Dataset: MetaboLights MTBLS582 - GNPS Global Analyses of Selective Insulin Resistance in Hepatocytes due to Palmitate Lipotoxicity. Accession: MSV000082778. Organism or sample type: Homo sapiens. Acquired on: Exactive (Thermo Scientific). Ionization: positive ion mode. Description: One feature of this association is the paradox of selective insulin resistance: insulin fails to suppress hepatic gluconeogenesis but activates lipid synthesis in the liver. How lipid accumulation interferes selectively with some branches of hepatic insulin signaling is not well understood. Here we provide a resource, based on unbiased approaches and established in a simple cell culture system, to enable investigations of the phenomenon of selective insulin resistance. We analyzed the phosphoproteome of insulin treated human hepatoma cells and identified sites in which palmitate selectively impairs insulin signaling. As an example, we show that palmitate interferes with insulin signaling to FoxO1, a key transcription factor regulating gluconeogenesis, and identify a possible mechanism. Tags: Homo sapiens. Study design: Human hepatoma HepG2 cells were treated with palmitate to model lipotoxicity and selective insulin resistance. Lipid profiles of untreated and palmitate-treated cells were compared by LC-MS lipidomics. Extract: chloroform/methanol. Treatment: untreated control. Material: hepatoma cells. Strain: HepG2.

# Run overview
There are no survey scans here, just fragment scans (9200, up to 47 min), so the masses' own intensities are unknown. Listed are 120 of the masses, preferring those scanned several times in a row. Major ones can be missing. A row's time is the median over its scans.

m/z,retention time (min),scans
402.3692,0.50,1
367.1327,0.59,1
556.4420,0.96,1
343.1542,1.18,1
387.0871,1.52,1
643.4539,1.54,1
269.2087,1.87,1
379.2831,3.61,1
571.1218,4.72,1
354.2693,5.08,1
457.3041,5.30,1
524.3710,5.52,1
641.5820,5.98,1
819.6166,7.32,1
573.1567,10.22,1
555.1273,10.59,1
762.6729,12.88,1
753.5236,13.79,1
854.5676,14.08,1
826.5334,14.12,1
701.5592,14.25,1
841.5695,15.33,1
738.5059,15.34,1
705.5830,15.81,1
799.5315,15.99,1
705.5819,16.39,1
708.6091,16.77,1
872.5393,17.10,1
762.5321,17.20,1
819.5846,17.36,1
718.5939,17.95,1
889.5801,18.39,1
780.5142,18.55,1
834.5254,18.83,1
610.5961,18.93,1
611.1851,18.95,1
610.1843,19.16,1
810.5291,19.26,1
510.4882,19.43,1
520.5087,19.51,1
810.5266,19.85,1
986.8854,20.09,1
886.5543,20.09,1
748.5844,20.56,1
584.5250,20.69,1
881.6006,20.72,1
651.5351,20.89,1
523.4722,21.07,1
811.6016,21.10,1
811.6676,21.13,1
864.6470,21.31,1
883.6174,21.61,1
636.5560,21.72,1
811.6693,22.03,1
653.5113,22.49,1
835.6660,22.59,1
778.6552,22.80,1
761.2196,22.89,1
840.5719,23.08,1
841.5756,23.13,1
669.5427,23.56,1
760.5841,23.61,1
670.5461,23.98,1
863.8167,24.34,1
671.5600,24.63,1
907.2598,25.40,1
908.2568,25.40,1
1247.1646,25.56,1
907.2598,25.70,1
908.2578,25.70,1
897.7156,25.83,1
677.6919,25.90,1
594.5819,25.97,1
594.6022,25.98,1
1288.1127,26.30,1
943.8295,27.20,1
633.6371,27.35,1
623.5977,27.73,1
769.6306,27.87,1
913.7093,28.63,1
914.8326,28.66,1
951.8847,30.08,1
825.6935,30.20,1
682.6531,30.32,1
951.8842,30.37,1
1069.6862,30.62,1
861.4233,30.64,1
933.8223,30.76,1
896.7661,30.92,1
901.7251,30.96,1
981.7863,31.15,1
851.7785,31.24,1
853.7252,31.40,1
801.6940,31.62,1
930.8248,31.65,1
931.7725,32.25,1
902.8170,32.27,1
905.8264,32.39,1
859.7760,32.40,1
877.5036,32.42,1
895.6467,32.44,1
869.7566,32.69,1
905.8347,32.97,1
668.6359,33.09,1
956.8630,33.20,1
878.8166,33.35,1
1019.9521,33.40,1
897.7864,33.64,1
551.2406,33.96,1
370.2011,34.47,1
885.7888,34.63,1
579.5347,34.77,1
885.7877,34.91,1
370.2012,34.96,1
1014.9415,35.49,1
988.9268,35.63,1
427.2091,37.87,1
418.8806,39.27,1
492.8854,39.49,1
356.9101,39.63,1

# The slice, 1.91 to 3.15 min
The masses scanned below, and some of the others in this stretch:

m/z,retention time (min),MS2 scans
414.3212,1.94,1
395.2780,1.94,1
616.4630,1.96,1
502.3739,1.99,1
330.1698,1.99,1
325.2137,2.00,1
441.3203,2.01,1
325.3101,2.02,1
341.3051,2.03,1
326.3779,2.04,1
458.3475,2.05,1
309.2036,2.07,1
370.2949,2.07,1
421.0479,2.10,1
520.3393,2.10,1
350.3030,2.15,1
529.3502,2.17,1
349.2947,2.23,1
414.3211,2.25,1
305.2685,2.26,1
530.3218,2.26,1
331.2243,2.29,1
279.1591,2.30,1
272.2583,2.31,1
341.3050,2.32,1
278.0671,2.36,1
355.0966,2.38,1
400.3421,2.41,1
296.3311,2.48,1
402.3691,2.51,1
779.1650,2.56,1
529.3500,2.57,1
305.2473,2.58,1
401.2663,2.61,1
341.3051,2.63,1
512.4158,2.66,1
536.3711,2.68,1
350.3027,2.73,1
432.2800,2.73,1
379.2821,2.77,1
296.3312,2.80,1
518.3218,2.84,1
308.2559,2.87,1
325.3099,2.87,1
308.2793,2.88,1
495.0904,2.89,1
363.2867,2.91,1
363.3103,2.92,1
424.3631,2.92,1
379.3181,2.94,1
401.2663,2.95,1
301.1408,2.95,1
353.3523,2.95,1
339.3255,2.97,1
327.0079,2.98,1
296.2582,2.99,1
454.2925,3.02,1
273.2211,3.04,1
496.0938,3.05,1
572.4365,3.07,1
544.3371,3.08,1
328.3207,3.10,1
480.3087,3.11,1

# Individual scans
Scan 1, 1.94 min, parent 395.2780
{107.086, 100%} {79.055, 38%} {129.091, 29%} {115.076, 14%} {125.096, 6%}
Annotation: Ranked ion formulas (unconfirmed): C23H39O5+ 0.35. Low-mass fragments fit 129.091 C7H13O2+, 115.076 C6H11O2+, 107.086 C8H11+, 79.055 C6H7+.

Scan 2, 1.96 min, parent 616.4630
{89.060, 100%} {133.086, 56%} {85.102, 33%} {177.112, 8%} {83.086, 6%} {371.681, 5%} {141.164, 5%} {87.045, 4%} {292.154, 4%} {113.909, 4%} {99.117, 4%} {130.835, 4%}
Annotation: [M+NH4]+ of C30H62O11; a weak lead is CCCCCCCCCCOCCOCCOCCOCCOCCOCCOCCOCCOCCOCCO or something close to it.
Candidates for C30H62O11 [M+NH4]+, with the chance of each: 0.36 CCCCCCCCCCOCCOCCOCCOCCOCCOCCOCCOCCOCCOCCO; 0.64 other
Fragment ions: 177.112 C8H17O4+; 141.164 C10H21+; 133.086 C6H13O3+; 99.117 C7H15+; 89.060 C4H9O2+; 87.045 C4H7O2+; 85.102 C6H13+; 83.086 C6H11+

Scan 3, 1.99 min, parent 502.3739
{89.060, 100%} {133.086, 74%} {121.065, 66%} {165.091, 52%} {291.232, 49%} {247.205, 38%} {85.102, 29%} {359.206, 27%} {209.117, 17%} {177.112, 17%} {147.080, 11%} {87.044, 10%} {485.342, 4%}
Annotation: Likely formula C27H48O7 ([M+NH4]+, ion C27H52NO7+).
Candidates for C27H48O7 [M+NH4]+, with the chance of each: 0.21 CCCCCCC(C)(C)c1ccc(OCCOCCOCCOCCOCCOCCO)cc1; 0.14 CCCCCCCCCc1ccc(OCCOCCOCCOCCOCCOCCO)cc1; 0.65 other
Fragment ions: 165.091 C10H13O2+; 147.080 C10H11O+; 121.065 C8H9O+; 87.044 C4H7O2+; 85.102 C6H13+

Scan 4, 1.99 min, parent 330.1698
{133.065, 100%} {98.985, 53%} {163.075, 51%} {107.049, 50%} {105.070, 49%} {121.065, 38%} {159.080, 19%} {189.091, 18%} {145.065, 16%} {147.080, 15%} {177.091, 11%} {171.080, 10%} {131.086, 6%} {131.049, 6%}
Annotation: [M+NH4]+ of C19H20O4; a weak lead is c1cc(OCC2CO2)ccc1Cc1ccc(OCC2CO2)cc1 or something close to it.
Candidates for C19H20O4 [M+NH4]+, with the chance of each: 0.15 c1cc(OCC2CO2)ccc1Cc1ccc(OCC2CO2)cc1; 0.12 c1ccc(OCC2CO2)c(Cc2ccccc2OCC2CO2)c1; 0.07 c1ccc(OCC2CO2)c(Cc2ccc(OCC3CO3)cc2)c1; 0.66 other
Fragment ions: 189.091 C12H13O2+; 171.080 C12H11O+; 163.075 C10H11O2+; 159.080 C11H11O+; 147.080 C10H11O+; 145.065 C10H9O+; 133.065 C9H9O+; 131.086 C10H11+; 131.049 C9H7O+; 121.065 C8H9O+; 107.049 C7H7O+; 105.070 C8H9+

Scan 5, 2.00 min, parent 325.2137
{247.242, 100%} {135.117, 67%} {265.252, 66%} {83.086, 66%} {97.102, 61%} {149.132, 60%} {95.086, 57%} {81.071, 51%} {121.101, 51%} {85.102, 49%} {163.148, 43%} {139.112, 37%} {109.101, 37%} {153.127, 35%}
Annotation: Low-mass fragments fit 121.101 C9H13+, 109.101 C8H13+, 97.102 C7H13+, 95.086 C7H11+, 85.102 C6H13+, 83.086 C6H11+, 81.071 C6H9+.

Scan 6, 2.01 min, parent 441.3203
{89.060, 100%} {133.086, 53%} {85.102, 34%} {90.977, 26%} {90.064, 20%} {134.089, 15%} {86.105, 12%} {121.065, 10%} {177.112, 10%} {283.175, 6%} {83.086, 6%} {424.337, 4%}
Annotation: Best ion formula, uncertain: C25H45O6+. Another ion of the same compound would help confirm this.
Fragment ions: 121.065 C8H9O+; 85.102 C6H13+; 83.086 C6H11+

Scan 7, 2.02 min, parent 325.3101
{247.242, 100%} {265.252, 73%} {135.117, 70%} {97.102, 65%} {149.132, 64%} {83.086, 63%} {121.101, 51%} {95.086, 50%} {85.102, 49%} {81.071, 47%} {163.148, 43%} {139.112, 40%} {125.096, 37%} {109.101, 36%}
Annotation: Ion formula C21H41O2+; adduct and structure open. Likely class: Fatty Acyls.
Fragment ions: 163.148 C12H19+; 149.132 C11H17+; 139.112 C9H15O+; 135.117 C10H15+; 125.096 C8H13O+; 121.101 C9H13+; 109.101 C8H13+; 97.102 C7H13+; 95.086 C7H11+; 85.102 C6H13+; 83.086 C6H11+; 81.071 C6H9+

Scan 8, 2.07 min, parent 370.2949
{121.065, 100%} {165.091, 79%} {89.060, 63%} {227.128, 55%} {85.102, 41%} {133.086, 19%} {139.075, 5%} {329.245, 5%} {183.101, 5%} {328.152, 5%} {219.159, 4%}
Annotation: Likely formula C21H36O4 ([M+NH4]+, ion C21H40NO4+). Likely class: Phenol ethers.
Candidates for C21H36O4 [M+NH4]+, with the chance of each: 0.29 CCCCCCC(C)(C)c1ccc(OCCOCCOCCO)cc1; 0.71 other
Fragment ions: 227.128 C12H19O4+; 219.159 C11H23O4+; 165.091 C10H13O2+; 121.065 C8H9O+; 85.102 C6H13+

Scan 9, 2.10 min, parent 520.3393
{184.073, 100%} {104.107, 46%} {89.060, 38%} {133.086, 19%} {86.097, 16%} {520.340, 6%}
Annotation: [M+H]+ of LPC 18:2, C26H50NO7P (rule-based lipid annotation). Double-bond position and branching are not determined.
Fragment ions: 520.340 precursor; 184.073 C5H15NO4P+; 104.107 C5H14NO+; 86.097 C5H12N+

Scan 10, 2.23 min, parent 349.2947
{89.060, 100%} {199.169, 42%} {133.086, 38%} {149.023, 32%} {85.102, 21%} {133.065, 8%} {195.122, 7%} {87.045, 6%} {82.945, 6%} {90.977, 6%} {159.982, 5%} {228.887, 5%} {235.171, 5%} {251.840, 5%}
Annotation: Likely formula C19H40O5 ([M+H]+, ion C19H41O5+).
Candidates for C19H40O5 [M+H]+, with the chance of each: 0.28 2-[2-[2-(2-undecoxyethoxy)ethoxy]ethoxy]ethanol, CCCCCCCCCCCOCCOCCOCCOCCO; 0.08 2-[2-[2-[2-(3-methyldecoxy)ethoxy]ethoxy]ethoxy]ethanol, CCCCCCCC(C)CCOCCOCCOCCOCCO; 0.06 2-[2-[2-[2-(9-methyldecoxy)ethoxy]ethoxy]ethoxy]ethanol, CC(C)CCCCCCCCOCCOCCOCCOCCO; 0.04 2-[2-[2-[2-(2-methyldecoxy)ethoxy]ethoxy]ethoxy]ethanol, CCCCCCCCC(C)COCCOCCOCCOCCO; 0.03 2-[2-[2-[2-(8-methyldecoxy)ethoxy]ethoxy]ethoxy]ethanol, CCC(C)CCCCCCCOCCOCCOCCOCCO; 0.51 other
Fragment ions: 87.045 C4H7O2+; 85.102 C6H13+

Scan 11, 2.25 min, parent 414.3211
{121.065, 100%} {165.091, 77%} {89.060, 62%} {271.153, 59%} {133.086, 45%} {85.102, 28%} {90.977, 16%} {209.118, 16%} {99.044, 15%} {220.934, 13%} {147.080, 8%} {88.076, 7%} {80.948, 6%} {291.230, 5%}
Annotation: Likely formula C23H40O5 ([M+NH4]+, ion C23H44NO5+).
Fragment ions: 209.118 C12H17O3+; 165.091 C10H13O2+; 147.080 C10H11O+; 121.065 C8H9O+; 99.044 C5H7O2+; 85.102 C6H13+

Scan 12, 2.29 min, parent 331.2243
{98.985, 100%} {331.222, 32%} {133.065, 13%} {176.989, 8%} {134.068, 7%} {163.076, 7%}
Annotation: Ion formula C19H32NaO3+; adduct and structure open. Another ion of the same compound would help confirm this.
Fragment ions: 331.222 precursor; 163.076 C10H11O2+; 133.065 C9H9O+

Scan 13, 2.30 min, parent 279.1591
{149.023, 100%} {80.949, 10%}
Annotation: Best ion formula, uncertain: C16H23O4+. Likely class: Benzene and substituted derivatives.
Candidates for C16H22O4 [M+H]+, with the chance of each: 0.16 O=C1CCC2(CC1)OOC1(O2)C2CC3CC(C2)CC1C3; 0.06 Diisobutyl phthalate, CC(C)COC(=O)c1ccccc1C(=O)OCC(C)C; 0.04 Octyl hydrogen phthalate, CCCCCCCCOC(=O)c1ccccc1C(=O)O; 0.74 other
Fragment ions: 149.023 C8H5O3+

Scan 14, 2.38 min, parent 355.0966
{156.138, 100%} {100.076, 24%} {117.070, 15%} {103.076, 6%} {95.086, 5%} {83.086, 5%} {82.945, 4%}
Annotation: Low-mass fragments fit 117.070 C9H9+, 103.076 C5H11O2+, 100.076 C5H10NO+.

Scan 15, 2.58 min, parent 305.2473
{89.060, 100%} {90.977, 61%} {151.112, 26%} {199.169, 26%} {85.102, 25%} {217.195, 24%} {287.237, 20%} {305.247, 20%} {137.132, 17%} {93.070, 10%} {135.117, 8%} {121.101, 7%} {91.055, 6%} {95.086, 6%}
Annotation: Likely formula C20H32O2 ([M+H]+, ion C20H33O2+). Likely class: Prenol lipids.
Candidates for C20H32O2 [M+H]+, with the chance of each: 0.11 CC1=CCC(C(C)(C)OC(=O)C2C3CCC(C3)C2(C)C)CC1; 0.10 C=CCC12CCCC1(OC1CC3CCC1(C)C3(C)C)OCC2; 0.10 CC1(C)C2CCC(C2)C1C(=O)OC1CC2CCC1(C)C2(C)C; 0.07 CC1(C)C2CCC(C2)C1COC(=O)C1C2CCC(C2)C1(C)C; 0.06 CC1C2CC(C(=O)OC3CC4CCC3(C)C4(C)C)C(C2)C1C; 0.56 other
Fragment ions: 305.247 precursor; 217.195 C16H25+; 151.112 C10H15O+; 137.132 C10H17+; 135.117 C10H15+; 121.101 C9H13+; 95.086 C7H11+; 93.070 C7H9+; 91.055 C7H7+; 85.102 C6H13+

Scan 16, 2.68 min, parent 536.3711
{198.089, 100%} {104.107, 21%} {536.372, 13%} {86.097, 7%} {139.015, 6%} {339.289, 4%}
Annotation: Ion formula C27H55NO7P+; adduct and structure open.
Candidates for C27H55NO7P [M]+, with the chance of each: 0.47 CCCCCCCCC=CCCCCCCCC(=O)OCC(O)COP(=O)(OC)OCC[N+](C)(C)C; 0.05 CCCCCCCCC=CCCCCCCCC(=O)OC(CO)COP(=O)(OC)OCC[N+](C)(C)C (in silico); 0.48 other
Fragment ions: 536.372 precursor; 198.089 C10H14O4+•; 104.107 C5H14NO+; 86.097 C5H12N+

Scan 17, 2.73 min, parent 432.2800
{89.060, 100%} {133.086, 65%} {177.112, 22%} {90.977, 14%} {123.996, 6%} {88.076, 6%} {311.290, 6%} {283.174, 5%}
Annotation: Best ion formula, uncertain: C18H42NO10+. This spectrum alone may not be enough to confirm it.
Candidates for C18H38O10 [M+NH4]+, with the chance of each: 0.49 Nonaethylene glycol, OCCOCCOCCOCCOCCOCCOCCOCCOCCO; 0.51 other
Fragment ions: 177.112 C8H17O4+; 133.086 C6H13O3+; 89.060 C4H9O2+

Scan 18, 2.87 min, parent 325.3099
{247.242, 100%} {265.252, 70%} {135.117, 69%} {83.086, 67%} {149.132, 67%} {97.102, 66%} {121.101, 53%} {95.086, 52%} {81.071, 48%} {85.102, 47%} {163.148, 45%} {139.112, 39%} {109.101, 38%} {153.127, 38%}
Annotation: Ion formula C21H41O2+; adduct and structure open.
Fragment ions: 163.148 C12H19+; 153.127 C10H17O+; 149.132 C11H17+; 139.112 C9H15O+; 135.117 C10H15+; 121.101 C9H13+; 109.101 C8H13+; 97.102 C7H13+; 95.086 C7H11+; 85.102 C6H13+; 83.086 C6H11+; 81.071 C6H9+

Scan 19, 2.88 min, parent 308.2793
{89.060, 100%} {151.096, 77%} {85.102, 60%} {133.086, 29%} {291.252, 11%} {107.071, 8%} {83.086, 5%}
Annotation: [M+NH4]+ of C16H34O4; a weak lead is 2-[2-(2-decoxyethoxy)ethoxy]ethanol, CCCCCCCCCCOCCOCCOCCO or something close to it.
Candidates for C16H34O4 [M+NH4]+, with the chance of each: 0.44 2-[2-(2-decoxyethoxy)ethoxy]ethanol, CCCCCCCCCCOCCOCCOCCO; 0.11 2-[2-[2-(8-methylnonoxy)ethoxy]ethoxy]ethanol, CC(C)CCCCCCCOCCOCCOCCO; 0.45 other
Fragment ions: 151.096 C6H15O4+; 107.071 C4H11O3+; 85.102 C6H13+; 83.086 C6H11+

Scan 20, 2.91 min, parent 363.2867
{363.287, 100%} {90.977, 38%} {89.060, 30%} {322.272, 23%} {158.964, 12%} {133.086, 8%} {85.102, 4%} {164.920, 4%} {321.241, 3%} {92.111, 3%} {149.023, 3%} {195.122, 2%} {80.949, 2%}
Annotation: Ion formula C21H40NaO3+; adduct and structure open. Another ion of the same compound would help confirm this.

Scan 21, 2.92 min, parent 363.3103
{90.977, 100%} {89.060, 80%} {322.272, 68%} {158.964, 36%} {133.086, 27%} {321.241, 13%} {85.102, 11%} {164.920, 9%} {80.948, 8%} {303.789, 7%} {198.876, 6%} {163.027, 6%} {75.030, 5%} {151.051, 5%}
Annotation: Low-mass fragments fit 133.086 C6H13O3+, 89.060 C4H9O2+, 85.102 C6H13+. Often a marker: 133.086 (polyethylene glycol unit), 89.060 (polyethylene glycol unit); isomers are possible.

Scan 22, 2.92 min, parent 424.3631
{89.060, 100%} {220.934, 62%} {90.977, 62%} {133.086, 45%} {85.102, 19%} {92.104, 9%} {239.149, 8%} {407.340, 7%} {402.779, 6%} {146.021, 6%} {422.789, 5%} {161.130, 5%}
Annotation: Likely Laureth-5, CCCCCCCCCCCCOCCOCCOCCOCCOCCO or a close isomer (C22H46O6, [M+NH4]+).
Fragment ions: 239.149 C10H23O6+; 85.102 C6H13+

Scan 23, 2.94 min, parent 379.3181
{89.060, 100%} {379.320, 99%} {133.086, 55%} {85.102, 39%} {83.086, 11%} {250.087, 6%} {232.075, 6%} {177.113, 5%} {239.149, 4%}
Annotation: Best ion formula, uncertain: C22H44NaO3+.
Fragment ions: 379.320 precursor; 85.102 C6H13+; 83.086 C6H11+

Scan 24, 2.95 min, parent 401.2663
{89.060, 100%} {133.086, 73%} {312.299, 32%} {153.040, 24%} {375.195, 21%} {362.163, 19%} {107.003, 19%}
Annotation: Low-mass fragments fit 133.086 C6H13O3+, 89.060 C4H9O2+. Often a marker: 133.086 (polyethylene glycol unit), 89.060 (polyethylene glycol unit); isomers are possible.

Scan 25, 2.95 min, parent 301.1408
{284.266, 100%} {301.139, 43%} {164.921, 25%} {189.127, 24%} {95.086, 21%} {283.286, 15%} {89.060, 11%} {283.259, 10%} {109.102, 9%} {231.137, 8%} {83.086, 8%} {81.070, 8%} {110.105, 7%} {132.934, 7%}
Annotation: Low-mass fragments fit 109.102 C8H13+, 95.086 C7H11+, 89.060 C4H9O2+, 83.086 C6H11+, 81.070 C6H9+.

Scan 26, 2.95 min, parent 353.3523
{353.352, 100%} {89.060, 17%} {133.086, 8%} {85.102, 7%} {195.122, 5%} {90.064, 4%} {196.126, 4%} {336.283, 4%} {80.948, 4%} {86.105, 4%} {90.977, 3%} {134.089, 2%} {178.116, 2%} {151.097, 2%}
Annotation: Low-mass fragments fit 151.097 C6H15O4+, 89.060 C4H9O2+, 85.102 C6H13+. Often a marker: 89.060 (polyethylene glycol unit); isomers are possible.

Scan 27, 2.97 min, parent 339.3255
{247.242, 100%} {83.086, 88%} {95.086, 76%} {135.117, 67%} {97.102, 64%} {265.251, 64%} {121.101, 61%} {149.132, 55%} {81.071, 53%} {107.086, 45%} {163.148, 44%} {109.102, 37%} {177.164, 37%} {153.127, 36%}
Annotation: Ion formula C22H43O2+; adduct and structure open.
Fragment ions: 177.164 C13H21+; 163.148 C12H19+; 153.127 C10H17O+; 149.132 C11H17+; 135.117 C10H15+; 121.101 C9H13+; 109.102 C8H13+; 107.086 C8H11+; 97.102 C7H13+; 95.086 C7H11+; 83.086 C6H11+; 81.071 C6H9+

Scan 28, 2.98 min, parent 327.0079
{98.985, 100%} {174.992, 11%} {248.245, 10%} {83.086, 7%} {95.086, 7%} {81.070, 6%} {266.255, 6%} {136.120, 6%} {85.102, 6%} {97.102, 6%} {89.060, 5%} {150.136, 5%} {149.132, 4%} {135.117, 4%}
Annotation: Likely formula C9H18Cl3O4P ([M+H]+, ion C9H19Cl3O4P+).
Candidates for C9H18Cl3O4P [M+H]+, with the chance of each: 0.22 Tris(1-chloro-2-propyl)phosphate, CC(CCl)OP(=O)(OC(C)CCl)OC(C)CCl; 0.07 Tris(2-chloropropyl) phosphate, CC(Cl)COP(=O)(OCC(C)Cl)OCC(C)Cl; 0.71 other
Fragment ions: 97.102 C7H13+; 95.086 C7H11+; 85.102 C6H13+; 83.086 C6H11+; 81.070 C6H9+

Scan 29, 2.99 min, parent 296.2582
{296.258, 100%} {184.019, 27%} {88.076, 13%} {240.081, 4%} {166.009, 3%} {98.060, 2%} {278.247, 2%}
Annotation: Low-mass fragments fit 98.060 C5H8NO+, 88.076 C4H10NO+.

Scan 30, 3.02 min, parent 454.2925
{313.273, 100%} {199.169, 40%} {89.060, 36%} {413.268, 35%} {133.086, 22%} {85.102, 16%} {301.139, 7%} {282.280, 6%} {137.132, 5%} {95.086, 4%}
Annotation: Ion formula C21H45NO7P+; adduct and structure open.
Fragment ions: 413.268 C19H42O7P+; 282.280 C18H36NO+; 199.169 C12H23O2+; 133.086 C6H13O3+; 95.086 C7H11+; 89.060 C4H9O2+; 85.102 C6H13+

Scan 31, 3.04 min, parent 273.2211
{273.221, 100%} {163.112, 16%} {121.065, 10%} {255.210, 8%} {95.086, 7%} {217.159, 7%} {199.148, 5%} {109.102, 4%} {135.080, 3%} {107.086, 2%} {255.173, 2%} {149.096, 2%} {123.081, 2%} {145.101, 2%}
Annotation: Ion formula C19H29O+; adduct and structure open.
Fragment ions: 273.221 precursor; 199.148 C15H19+; 163.112 C11H15O+; 149.096 C10H13O+; 145.101 C11H13+; 135.080 C9H11O+; 123.081 C8H11O+; 121.065 C8H9O+; 109.102 C8H13+; 107.086 C8H11+; 95.086 C7H11+

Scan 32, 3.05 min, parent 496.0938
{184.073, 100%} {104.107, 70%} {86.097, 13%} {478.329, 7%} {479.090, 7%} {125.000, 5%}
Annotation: Low-mass fragments fit 104.107 C5H14NO+, 86.097 C5H12N+. Often a marker: 104.107 (choline); isomers are possible.

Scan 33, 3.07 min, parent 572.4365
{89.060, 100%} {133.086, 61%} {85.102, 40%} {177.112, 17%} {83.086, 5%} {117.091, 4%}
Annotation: [M+NH4]+ of C28H58O10; a weak lead is CCCCCCCCCCOCCOCCOCCOCCOCCOCCOCCOCCOCCO or something close to it. Likely class: Organooxygen compounds.
Candidates for C28H58O10 [M+NH4]+, with the chance of each: 0.32 CCCCCCCCCCOCCOCCOCCOCCOCCOCCOCCOCCOCCO; 0.04 CC(C)CCCCCCCOCCOCCOCCOCCOCCOCCOCCOCCOCCO; 0.64 other
Fragment ions: 177.112 C8H17O4+; 133.086 C6H13O3+; 117.091 C6H13O2+; 89.060 C4H9O2+; 85.102 C6H13+; 83.086 C6H11+

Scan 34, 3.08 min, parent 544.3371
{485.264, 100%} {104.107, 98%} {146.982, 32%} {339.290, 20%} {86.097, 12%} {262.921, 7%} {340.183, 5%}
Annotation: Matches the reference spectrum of LPC 18:1: C26H52NO7P, ion [M+Na]+. The chain is known only by its carbons and double bonds.
Fragment ions: 485.264 C23H43NaO7P+; 339.290 C21H39O3+; 146.982 C2H5NaO4P+; 104.107 C5H14NO+; 86.097 C5H12N+

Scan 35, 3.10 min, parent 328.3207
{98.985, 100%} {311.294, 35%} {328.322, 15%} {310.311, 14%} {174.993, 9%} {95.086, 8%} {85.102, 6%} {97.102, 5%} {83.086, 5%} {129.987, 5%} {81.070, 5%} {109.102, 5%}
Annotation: Ion formula C20H42NO2+; adduct and structure open. Much of the strong signal is not assigned to this ion.

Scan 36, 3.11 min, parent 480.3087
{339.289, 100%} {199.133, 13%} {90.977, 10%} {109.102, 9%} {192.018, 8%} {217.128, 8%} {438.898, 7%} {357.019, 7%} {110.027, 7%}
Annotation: Lipid: LPE 18:1 (C23H46NO7P, [M+H]+).
Fragment ions: 199.133 C11H19O3+; 109.102 C8H13+

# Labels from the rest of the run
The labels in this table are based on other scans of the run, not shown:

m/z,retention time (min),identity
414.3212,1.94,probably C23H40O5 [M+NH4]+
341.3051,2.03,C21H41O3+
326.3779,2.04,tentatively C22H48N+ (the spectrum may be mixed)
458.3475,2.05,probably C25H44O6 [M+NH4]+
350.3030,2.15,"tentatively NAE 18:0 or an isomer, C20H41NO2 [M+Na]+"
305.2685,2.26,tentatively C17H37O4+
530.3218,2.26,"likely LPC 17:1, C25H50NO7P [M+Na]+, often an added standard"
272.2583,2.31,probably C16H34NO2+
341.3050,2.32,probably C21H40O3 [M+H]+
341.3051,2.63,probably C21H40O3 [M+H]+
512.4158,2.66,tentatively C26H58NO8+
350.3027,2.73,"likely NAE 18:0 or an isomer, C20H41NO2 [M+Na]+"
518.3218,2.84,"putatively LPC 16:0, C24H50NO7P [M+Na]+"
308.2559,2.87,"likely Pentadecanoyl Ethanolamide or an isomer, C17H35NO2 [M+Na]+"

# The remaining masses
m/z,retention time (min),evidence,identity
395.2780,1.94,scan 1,unlabelled
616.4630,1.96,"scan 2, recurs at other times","tentatively CCCCCCCCCCOCCOCCOCCOCCOCCOCCOCCOCCOCCOCCO or an isomer, C30H62O11 [M+NH4]+, usually a lab contaminant (perhaps background, or a peak's tail)"
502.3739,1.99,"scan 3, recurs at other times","probably C27H48O7 [M+NH4]+ (perhaps background, or a peak's tail)"
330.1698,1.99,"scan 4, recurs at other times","tentatively c1cc(OCC2CO2)ccc1Cc1ccc(OCC2CO2)cc1 or an isomer, C19H20O4 [M+NH4]+, usually a lab contaminant (perhaps background, or a peak's tail)"
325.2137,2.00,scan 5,unlabelled
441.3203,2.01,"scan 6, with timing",probably [M+H]+ of the molecule that gives 458.3475 (C25H44O6)
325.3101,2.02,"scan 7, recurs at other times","C21H41O2+ (perhaps background, or a peak's tail)"
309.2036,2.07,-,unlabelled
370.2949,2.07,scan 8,probably C21H36O4 [M+NH4]+
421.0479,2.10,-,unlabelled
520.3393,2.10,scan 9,"LPC 18:2, C26H50NO7P [M+H]+"
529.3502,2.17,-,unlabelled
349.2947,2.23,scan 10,probably C19H40O5 [M+H]+
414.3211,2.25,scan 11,probably C23H40O5 [M+NH4]+
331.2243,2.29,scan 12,probably C19H32NaO3+
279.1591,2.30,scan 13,tentatively C16H23O4+
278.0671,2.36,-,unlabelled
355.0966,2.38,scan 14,unlabelled
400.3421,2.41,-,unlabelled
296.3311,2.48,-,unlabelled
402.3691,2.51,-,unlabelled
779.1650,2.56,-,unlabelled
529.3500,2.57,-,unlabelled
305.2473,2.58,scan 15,probably C20H32O2 [M+H]+
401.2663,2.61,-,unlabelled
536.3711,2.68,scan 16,C27H55NO7P+
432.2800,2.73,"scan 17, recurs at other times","tentatively C18H42NO10+ (perhaps background, or a peak's tail)"
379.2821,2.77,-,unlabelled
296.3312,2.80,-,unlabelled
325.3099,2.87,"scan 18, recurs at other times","C21H41O2+ (perhaps background, or a peak's tail)"
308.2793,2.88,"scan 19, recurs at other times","tentatively 2-[2-(2-decoxyethoxy)ethoxy]ethanol or an isomer, C16H34O4 [M+NH4]+, usually a lab contaminant (perhaps background, or a peak's tail)"
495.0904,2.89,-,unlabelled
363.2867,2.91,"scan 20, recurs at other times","probably C21H40NaO3+ (perhaps background, or a peak's tail)"
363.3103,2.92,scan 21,unlabelled
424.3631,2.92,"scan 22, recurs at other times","likely Laureth-5 or an isomer, C22H46O6 [M+NH4]+, usually a lab contaminant (perhaps background, or a peak's tail)"
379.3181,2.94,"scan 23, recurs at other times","tentatively C22H44NaO3+ (perhaps background, or a peak's tail)"
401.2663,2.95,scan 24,unlabelled
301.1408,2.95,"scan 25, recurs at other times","unlabelled (perhaps background, or a peak's tail)"
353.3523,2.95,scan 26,unlabelled
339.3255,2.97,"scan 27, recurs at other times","C22H43O2+ (perhaps background, or a peak's tail)"
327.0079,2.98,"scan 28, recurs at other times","probably C9H18Cl3O4P [M+H]+ (perhaps background, or a peak's tail)"
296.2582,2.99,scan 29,unlabelled
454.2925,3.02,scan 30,C21H45NO7P+
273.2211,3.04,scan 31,C19H29O+
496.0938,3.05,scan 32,unlabelled
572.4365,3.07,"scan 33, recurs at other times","tentatively CCCCCCCCCCOCCOCCOCCOCCOCCOCCOCCOCCOCCO or an isomer, C28H58O10 [M+NH4]+, usually a lab contaminant (perhaps background, or a peak's tail)"
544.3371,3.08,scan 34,"putatively LPC 18:1, C26H52NO7P [M+Na]+"
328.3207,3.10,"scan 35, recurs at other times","probably C20H42NO2+ (the spectrum may be mixed) (perhaps background, or a peak's tail)"
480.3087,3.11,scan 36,"LPE 18:1, C23H46NO7P [M+H]+"

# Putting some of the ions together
- At 2.05 min, 2 masses probably come from one molecule, C25H44O6: 458.3475 [M+NH4]+ and 441.3203 [M+H]+.